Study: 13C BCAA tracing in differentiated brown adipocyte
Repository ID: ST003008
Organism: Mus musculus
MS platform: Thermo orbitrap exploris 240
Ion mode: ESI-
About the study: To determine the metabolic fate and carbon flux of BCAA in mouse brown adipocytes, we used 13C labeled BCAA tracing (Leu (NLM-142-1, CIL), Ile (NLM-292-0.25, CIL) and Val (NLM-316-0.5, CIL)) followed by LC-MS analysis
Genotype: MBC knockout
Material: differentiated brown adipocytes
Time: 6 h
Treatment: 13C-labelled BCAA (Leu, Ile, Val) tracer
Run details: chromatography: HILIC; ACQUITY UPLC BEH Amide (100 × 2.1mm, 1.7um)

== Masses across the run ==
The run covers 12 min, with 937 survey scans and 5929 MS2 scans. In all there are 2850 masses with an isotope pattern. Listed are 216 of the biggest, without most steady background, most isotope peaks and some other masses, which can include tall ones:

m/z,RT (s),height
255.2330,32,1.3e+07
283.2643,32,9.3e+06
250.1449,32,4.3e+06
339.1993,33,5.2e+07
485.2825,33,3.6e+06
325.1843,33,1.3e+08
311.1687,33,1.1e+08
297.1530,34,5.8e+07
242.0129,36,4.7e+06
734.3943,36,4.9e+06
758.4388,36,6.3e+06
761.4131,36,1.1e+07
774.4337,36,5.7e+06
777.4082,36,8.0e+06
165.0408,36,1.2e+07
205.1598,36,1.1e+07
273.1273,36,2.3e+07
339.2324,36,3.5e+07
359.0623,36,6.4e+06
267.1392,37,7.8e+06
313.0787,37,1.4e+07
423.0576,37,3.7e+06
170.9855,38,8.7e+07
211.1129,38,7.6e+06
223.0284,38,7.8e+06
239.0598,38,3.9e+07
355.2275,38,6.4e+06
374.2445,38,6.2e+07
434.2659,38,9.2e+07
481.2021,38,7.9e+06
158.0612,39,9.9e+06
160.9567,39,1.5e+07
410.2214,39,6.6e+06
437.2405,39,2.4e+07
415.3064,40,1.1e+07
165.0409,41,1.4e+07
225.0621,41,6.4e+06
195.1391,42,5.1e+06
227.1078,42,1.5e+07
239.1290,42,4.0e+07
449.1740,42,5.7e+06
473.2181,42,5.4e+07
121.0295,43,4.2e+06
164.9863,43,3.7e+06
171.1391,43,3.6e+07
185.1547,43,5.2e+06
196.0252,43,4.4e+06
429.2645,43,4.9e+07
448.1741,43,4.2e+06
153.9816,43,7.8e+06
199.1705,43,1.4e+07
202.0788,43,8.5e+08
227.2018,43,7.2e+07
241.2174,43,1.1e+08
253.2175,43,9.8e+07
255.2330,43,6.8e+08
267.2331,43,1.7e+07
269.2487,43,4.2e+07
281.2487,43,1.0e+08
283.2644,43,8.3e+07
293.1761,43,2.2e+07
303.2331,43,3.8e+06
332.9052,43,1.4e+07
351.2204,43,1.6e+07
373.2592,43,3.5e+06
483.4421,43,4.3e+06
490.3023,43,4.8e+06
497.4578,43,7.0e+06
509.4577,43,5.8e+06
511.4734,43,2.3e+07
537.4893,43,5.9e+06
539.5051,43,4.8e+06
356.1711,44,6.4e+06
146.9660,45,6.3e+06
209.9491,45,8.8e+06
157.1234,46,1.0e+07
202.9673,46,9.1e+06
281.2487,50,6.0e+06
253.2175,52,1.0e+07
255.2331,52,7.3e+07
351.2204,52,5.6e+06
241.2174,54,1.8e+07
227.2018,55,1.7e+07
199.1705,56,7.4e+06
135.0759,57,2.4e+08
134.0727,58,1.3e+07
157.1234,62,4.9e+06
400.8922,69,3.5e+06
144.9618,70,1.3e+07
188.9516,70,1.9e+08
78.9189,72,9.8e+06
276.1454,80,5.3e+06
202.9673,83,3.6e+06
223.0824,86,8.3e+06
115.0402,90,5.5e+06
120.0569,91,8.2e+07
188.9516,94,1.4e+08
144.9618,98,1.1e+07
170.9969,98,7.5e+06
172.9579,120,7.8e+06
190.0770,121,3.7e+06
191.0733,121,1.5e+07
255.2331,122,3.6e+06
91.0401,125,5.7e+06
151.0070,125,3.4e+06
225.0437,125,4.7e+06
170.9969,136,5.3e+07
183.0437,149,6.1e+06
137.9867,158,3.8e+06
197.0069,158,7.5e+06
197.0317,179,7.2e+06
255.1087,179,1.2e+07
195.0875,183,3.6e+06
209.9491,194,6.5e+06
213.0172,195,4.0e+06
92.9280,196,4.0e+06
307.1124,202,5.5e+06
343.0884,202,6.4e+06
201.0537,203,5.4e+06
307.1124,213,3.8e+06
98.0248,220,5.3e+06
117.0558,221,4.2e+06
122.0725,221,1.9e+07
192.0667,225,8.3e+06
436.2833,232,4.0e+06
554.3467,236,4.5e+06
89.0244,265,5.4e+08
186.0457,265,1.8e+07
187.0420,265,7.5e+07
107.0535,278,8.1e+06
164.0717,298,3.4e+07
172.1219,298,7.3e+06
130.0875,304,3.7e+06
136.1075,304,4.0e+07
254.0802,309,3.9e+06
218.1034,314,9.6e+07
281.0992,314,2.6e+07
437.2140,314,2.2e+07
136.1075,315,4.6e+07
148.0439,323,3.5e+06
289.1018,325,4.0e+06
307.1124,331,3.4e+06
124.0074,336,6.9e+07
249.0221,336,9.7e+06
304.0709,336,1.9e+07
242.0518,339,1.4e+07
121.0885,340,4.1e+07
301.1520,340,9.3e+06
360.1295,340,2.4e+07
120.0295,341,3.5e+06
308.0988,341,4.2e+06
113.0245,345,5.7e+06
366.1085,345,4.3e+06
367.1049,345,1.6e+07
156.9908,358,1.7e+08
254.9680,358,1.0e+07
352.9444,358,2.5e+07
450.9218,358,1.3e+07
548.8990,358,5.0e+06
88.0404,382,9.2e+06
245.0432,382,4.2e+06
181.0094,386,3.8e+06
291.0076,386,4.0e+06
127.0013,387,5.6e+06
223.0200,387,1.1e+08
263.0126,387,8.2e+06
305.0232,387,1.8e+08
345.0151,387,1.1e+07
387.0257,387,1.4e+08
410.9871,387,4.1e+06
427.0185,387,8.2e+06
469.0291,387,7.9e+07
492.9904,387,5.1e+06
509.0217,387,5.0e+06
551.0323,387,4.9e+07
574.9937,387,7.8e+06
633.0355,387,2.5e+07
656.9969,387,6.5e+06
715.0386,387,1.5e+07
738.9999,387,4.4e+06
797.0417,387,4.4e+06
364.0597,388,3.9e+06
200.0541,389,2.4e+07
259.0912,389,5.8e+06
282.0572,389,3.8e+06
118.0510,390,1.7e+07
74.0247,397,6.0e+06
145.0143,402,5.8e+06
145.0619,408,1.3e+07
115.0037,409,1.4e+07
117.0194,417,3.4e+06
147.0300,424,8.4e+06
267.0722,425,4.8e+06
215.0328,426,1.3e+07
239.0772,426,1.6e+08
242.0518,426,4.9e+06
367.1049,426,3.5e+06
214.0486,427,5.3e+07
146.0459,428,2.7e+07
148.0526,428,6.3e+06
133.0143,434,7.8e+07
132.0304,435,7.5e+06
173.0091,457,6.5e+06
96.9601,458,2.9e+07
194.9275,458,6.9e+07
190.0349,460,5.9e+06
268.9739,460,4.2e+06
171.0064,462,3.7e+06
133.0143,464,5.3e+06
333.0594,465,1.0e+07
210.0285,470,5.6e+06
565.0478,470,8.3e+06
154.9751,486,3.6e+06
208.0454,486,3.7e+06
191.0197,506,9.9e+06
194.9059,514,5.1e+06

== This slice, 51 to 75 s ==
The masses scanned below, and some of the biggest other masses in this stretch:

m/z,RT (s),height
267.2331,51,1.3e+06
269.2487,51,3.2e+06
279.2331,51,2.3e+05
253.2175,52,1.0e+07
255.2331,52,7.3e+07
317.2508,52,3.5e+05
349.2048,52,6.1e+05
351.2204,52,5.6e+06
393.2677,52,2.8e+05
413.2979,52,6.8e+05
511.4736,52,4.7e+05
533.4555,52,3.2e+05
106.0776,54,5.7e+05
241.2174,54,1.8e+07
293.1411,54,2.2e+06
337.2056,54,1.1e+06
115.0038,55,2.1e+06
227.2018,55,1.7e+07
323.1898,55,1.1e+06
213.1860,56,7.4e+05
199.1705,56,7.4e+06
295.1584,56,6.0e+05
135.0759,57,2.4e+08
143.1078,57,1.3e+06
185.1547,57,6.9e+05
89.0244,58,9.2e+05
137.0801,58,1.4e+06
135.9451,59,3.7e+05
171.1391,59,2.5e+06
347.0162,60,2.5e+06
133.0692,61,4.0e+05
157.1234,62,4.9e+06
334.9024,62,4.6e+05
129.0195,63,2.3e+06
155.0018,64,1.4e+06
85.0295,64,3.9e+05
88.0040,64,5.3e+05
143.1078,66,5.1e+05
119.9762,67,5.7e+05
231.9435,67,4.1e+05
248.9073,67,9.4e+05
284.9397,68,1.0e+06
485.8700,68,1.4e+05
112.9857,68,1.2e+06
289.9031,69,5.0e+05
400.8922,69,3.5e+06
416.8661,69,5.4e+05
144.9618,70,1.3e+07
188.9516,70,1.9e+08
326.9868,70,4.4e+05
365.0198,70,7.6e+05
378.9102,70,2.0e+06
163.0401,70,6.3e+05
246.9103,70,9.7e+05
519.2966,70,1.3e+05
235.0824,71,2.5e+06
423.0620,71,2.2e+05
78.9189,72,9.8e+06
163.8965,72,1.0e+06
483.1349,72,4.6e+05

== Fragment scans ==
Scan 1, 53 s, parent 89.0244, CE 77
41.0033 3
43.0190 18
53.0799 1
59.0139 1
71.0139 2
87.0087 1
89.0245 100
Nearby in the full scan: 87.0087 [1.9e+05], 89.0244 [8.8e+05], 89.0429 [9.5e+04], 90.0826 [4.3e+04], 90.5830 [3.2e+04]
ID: Composition C3H5O3-; not identified further. Estimated probability 1.00.
Assigned peaks:
89.0245: precursor
71.0139: C3H3O2- (loss of H2O)
59.0139: C2H3O2- (loss of CH2O)
43.0190: C2H3O- (loss of CH2O2)
41.0033: C2HO- (loss of CH4O2)

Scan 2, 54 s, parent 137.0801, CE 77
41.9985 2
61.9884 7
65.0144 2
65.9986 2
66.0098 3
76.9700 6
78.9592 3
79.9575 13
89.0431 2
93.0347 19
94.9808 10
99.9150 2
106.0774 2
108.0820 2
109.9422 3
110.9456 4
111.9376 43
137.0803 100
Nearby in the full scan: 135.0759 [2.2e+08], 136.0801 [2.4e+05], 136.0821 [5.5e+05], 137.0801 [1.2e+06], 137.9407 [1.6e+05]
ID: No confident match or formula.

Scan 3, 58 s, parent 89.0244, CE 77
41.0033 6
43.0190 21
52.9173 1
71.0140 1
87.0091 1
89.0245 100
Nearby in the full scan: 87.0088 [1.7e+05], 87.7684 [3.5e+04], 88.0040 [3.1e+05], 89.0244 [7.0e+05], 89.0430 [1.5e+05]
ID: Composition C3H5O3-; not identified further. Estimated probability 1.00.
Assigned peaks:
89.0245: precursor
71.0140: C3H3O2- (loss of H2O)
43.0190: C2H3O- (loss of CH2O2)
41.0033: C2HO- (loss of CH4O2)

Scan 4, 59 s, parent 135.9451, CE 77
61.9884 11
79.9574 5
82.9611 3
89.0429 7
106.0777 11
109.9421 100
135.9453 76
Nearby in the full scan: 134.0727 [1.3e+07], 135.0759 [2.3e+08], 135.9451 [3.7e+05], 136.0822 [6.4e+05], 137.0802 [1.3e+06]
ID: Reads as inorganic or metal-containing ion. Estimated probability 0.80. The spectrum may be mixed.

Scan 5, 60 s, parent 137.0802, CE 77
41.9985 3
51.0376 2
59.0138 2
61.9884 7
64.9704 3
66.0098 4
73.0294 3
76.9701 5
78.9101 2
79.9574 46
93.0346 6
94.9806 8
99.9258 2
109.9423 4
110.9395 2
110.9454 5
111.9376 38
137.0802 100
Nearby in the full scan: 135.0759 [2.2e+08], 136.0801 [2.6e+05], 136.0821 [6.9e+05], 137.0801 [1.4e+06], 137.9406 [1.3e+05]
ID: No confident match or formula.

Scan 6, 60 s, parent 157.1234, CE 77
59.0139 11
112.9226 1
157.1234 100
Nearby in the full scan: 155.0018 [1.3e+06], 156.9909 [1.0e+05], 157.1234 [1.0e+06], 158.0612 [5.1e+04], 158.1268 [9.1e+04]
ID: C9H17O2-; most likely C9H18O2 as [M-H]-. No structure assigned. Estimated probability 0.98.
Assigned peaks:
157.1234: precursor
59.0139: C2H3O2- (loss of C7H14)
Possible structures for C9H18O2 [M-H]- (probability):
0.04 3-ethyl-3,4-dimethylpentanoic acid, CCC(C)(CC(=O)O)C(C)C
0.04 3,5,5-trimethyl-hexanoic acid, CC(CC(=O)O)CC(C)(C)C
0.04 Heptyl acetate, CCCCCCCOC(C)=O
0.88 something else

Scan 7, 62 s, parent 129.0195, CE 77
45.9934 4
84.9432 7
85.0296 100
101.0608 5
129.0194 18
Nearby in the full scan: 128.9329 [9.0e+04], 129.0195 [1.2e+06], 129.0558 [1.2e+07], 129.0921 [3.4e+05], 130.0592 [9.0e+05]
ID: C5H5O4-; most likely C5H6O4 as [M-H]-. No structure assigned. Estimated probability 1.00.
Assigned peaks:
129.0194: precursor
85.0296: C4H5O2- (loss of CO2)
Possible structures for C5H6O4 [M-H]- (probability):
0.34 Itaconic acid, C=C(CC(=O)O)C(=O)O
0.66 something else

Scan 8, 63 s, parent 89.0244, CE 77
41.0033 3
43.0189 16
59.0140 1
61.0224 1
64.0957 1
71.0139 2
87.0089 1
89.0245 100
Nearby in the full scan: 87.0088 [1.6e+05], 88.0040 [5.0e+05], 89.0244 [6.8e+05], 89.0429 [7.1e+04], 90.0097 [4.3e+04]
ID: Composition C3H5O3-; not identified further. Estimated probability 1.00.
Assigned peaks:
89.0245: precursor
71.0139: C3H3O2- (loss of H2O)
59.0140: C2H3O2- (loss of CH2O)
43.0189: C2H3O- (loss of CH2O2)
41.0033: C2HO- (loss of CH4O2)

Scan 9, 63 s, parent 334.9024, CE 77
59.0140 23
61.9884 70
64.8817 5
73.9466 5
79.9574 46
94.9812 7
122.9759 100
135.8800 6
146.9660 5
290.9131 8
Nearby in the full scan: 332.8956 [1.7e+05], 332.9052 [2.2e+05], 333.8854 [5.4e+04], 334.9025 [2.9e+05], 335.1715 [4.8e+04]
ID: Reads as inorganic or metal-containing ion. Estimated probability 0.80.

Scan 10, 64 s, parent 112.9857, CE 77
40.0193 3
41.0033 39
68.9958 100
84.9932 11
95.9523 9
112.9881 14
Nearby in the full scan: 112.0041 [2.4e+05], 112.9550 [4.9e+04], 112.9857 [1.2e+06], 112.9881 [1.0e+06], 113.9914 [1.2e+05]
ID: Likely Trifluoroacetic acid, O=C(O)C(F)(F)F (C2HF3O2, [M-H]-). Estimated probability 0.81. Class: Carboxylic acids and derivatives.
Assigned peaks:
68.9958: CF3- (loss of CO2)
Possible structures for C2HF3O2 [M-H]- (probability):
0.81 Trifluoroacetic acid, O=C(O)C(F)(F)F
0.19 something else

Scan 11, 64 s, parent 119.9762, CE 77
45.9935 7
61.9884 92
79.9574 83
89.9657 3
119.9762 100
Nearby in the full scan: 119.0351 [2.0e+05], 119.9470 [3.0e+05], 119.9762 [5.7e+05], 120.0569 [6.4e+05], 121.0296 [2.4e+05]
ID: Composition C2H2NO3S-; not identified further. Estimated probability 0.99.

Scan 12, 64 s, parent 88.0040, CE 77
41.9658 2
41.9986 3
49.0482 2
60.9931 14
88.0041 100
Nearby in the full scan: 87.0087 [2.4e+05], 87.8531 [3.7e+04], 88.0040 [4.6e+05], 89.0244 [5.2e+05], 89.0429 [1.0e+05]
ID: Composition C2H2NO3-; not identified further. Estimated probability 1.00.
Assigned peaks:
88.0041: precursor
60.9931: CHO3- (loss of HCN)
41.9986: CNO- (loss of CH2O2)

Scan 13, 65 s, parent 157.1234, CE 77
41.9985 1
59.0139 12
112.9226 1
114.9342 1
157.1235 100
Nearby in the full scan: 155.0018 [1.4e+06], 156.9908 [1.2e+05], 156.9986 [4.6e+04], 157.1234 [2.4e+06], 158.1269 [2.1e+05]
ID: C9H17O2-; most likely C9H18O2 as [M-H]-. No structure assigned. Estimated probability 0.98.
Assigned peaks:
157.1235: precursor
59.0139: C2H3O2- (loss of C7H14)
Possible structures for C9H18O2 [M-H]- (probability):
0.17 Heptyl acetate, CCCCCCCOC(C)=O
0.06 3-ethyl-3,4-dimethylpentanoic acid, CCC(C)(CC(=O)O)C(C)C
0.05 3,5,5-trimethyl-hexanoic acid, CC(CC(=O)O)CC(C)(C)C
0.72 something else

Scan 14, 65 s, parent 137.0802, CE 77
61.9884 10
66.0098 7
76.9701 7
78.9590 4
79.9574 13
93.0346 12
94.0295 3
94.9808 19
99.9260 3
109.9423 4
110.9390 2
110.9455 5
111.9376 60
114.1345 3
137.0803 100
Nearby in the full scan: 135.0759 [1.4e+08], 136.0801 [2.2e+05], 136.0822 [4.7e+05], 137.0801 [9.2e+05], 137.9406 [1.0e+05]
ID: No confident match or formula.

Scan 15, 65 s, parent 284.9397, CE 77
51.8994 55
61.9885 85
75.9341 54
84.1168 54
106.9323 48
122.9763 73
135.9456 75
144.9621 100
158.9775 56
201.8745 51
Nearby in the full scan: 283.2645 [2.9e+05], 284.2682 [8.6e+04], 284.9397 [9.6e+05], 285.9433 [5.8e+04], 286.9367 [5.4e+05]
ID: Reads as inorganic or metal-containing ion. Estimated probability 0.65.

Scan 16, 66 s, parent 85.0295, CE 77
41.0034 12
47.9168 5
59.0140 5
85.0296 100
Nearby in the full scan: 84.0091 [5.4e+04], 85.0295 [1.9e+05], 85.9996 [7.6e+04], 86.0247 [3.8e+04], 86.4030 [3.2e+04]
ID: C4H5O2-; most likely C4H6O2 as [M-H]-. No structure assigned. Estimated probability 0.78.
Assigned peaks:
85.0296: precursor
59.0140: C2H3O2- (loss of C2H2)
41.0034: C2HO- (loss of C2H4O)
Possible structures for C4H6O2 [M-H]- (probability):
0.22 Vinyl acetate, C=COC(C)=O
0.03 2-oxabicyclo[2.1.0]pentan-5-ol, OC1C2COC12
0.75 something else

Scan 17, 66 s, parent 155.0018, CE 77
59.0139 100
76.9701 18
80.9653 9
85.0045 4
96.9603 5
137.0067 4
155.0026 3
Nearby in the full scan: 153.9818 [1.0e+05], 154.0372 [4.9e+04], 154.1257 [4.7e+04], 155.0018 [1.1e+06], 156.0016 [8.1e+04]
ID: [M+CH3COO]- of CH4O3S; best candidate, uncertain: Methanesulfonic acid, CS(=O)(=O)O. Another ion of the same compound would help confirm this. Estimated probability 0.65.
Assigned peaks:
155.0026: precursor
96.9603: HO4S- (loss of C3H6O)
80.9653: HO3S- (loss of C3H6O2)
76.9701: CHO2S- (loss of C2H6O3)
59.0139: C2H3O2- (loss of CH4O3S)

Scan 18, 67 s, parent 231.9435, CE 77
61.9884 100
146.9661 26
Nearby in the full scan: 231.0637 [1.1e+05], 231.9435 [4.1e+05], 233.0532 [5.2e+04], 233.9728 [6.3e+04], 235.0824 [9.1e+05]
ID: Reads as inorganic or metal-containing ion. Estimated probability 0.80.

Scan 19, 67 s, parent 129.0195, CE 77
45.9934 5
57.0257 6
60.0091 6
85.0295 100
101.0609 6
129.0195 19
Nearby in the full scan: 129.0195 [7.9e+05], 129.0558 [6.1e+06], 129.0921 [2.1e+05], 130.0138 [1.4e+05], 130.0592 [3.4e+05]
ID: C5H5O4-; most likely C5H6O4 as [M-H]-. No structure assigned. Estimated probability 1.00.
Assigned peaks:
129.0195: precursor
85.0295: C4H5O2- (loss of CO2)
Possible structures for C5H6O4 [M-H]- (probability):
0.34 Itaconic acid, C=C(CC(=O)O)C(=O)O
0.66 something else

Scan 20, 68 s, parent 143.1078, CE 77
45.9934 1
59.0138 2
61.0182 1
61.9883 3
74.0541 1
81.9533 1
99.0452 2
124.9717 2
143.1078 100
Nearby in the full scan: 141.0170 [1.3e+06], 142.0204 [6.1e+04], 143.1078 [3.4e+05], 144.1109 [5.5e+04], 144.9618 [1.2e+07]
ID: Composition C8H15O2-; not identified further.

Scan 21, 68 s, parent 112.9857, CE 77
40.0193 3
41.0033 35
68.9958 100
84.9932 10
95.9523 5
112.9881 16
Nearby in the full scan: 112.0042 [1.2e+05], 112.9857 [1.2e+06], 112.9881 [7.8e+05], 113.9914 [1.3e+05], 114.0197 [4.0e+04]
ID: Mass differences fit CO2 to 68.9958. Small ions: 41.0033 C2HO-.

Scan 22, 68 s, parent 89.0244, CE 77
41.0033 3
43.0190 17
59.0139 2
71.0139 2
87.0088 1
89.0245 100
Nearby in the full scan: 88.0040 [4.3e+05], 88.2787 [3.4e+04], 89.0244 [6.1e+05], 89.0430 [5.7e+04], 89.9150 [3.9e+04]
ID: Composition C3H5O3-; not identified further. Estimated probability 1.00.
Assigned peaks:
89.0245: precursor
71.0139: C3H3O2- (loss of H2O)
59.0139: C2H3O2- (loss of CH2O)
43.0190: C2H3O- (loss of CH2O2)
41.0033: C2HO- (loss of CH4O2)

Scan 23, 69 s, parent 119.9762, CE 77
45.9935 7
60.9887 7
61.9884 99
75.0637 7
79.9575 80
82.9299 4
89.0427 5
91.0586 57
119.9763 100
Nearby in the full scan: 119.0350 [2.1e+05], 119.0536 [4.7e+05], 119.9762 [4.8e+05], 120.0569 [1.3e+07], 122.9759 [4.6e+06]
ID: Composition C2H2NO3S-; not identified further. Estimated probability 0.99.

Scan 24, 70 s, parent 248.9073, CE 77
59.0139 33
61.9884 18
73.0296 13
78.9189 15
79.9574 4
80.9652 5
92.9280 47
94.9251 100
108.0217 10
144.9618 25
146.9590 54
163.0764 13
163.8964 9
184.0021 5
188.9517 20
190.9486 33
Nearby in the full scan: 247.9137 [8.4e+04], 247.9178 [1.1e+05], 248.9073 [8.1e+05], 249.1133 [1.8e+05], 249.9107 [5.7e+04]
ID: Reads as inorganic or metal-containing ion. Estimated probability 0.80.

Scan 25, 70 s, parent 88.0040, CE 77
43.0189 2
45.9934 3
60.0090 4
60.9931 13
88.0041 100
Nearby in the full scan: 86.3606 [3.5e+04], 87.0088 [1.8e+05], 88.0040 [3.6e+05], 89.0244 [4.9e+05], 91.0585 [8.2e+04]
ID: Composition C2H2NO3-; not identified further. Estimated probability 1.00.
Assigned peaks:
88.0041: precursor
60.9931: CHO3- (loss of HCN)
60.0090: CH2NO2- (loss of CO)

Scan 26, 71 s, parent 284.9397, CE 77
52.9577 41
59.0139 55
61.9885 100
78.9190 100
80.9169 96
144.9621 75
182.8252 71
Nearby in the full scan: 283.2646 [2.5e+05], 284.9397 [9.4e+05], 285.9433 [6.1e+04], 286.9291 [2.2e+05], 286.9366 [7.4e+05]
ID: Reads as inorganic or metal-containing ion. Estimated probability 0.80.

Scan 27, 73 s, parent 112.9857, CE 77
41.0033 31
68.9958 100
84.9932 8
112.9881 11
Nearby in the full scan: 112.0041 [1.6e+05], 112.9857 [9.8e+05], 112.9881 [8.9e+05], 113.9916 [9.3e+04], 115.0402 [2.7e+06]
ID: Likely Trifluoroacetic acid, O=C(O)C(F)(F)F (C2HF3O2, [M-H]-). Estimated probability 0.81. Class: Carboxylic acids and derivatives.
Assigned peaks:
68.9958: CF3- (loss of CO2)
Possible structures for C2HF3O2 [M-H]- (probability):
0.81 Trifluoroacetic acid, O=C(O)C(F)(F)F
0.19 something else

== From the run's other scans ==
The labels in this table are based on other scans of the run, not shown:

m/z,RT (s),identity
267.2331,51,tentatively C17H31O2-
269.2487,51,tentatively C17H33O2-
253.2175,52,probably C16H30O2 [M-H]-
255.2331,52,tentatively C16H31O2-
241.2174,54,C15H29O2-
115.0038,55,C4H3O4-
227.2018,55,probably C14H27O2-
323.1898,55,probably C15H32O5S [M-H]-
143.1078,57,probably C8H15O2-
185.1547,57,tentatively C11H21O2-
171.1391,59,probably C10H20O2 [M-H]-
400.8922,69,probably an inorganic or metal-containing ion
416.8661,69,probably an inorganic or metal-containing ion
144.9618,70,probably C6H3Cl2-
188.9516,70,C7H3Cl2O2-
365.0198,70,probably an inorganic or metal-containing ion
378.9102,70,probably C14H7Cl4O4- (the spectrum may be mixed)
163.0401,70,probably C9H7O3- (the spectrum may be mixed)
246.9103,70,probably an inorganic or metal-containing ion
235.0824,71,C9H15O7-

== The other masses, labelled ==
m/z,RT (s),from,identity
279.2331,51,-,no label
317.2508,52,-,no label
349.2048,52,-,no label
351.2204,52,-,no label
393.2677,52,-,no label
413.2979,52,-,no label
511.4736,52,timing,probably [2M-H]- of the molecule that gives 255.2331 (tentatively C16H32O2)
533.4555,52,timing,probably [2M+Na-2H]- of the molecule that gives 255.2331 (tentatively C16H32O2)
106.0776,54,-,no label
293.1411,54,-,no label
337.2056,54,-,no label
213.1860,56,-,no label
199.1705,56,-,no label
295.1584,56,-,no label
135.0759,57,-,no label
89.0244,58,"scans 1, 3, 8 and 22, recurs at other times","C3H5O3- (perhaps background, or a peak's tail)"
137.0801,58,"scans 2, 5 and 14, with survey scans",probably an isotope peak of 135.0759
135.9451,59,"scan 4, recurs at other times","probably an inorganic or metal-containing ion (perhaps background, or a peak's tail)"
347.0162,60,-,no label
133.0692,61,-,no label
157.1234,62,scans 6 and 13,probably C9H18O2 [M-H]-
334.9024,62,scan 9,probably an inorganic or metal-containing ion
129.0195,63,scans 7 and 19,probably C5H6O4 [M-H]-
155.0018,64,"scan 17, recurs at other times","tentatively Methanesulfonic acid, CH4O3S [M+CH3COO]-, usually a lab contaminant (perhaps background, or a peak's tail)"
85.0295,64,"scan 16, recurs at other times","probably C4H6O2 [M-H]- (perhaps background, or a peak's tail)"
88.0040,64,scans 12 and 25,C2H2NO3-
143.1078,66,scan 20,probably C8H15O2-
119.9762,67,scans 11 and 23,C2H2NO3S-
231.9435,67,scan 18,probably an inorganic or metal-containing ion
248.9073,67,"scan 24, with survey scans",probably an isotope peak of 246.9103
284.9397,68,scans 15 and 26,probably an inorganic or metal-containing ion
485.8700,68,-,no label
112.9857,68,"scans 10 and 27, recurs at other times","likely Trifluoroacetic acid, C2HF3O2 [M-H]-, usually a lab contaminant (perhaps background, or a peak's tail)"
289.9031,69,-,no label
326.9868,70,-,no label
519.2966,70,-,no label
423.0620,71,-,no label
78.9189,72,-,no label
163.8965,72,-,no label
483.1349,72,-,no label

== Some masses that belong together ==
- At 52 s, 3 masses probably come from one molecule, C16H32O2: 255.2331 [M-H]-, 511.4736 [2M-H]- and 533.4555 [2M+Na-2H]-.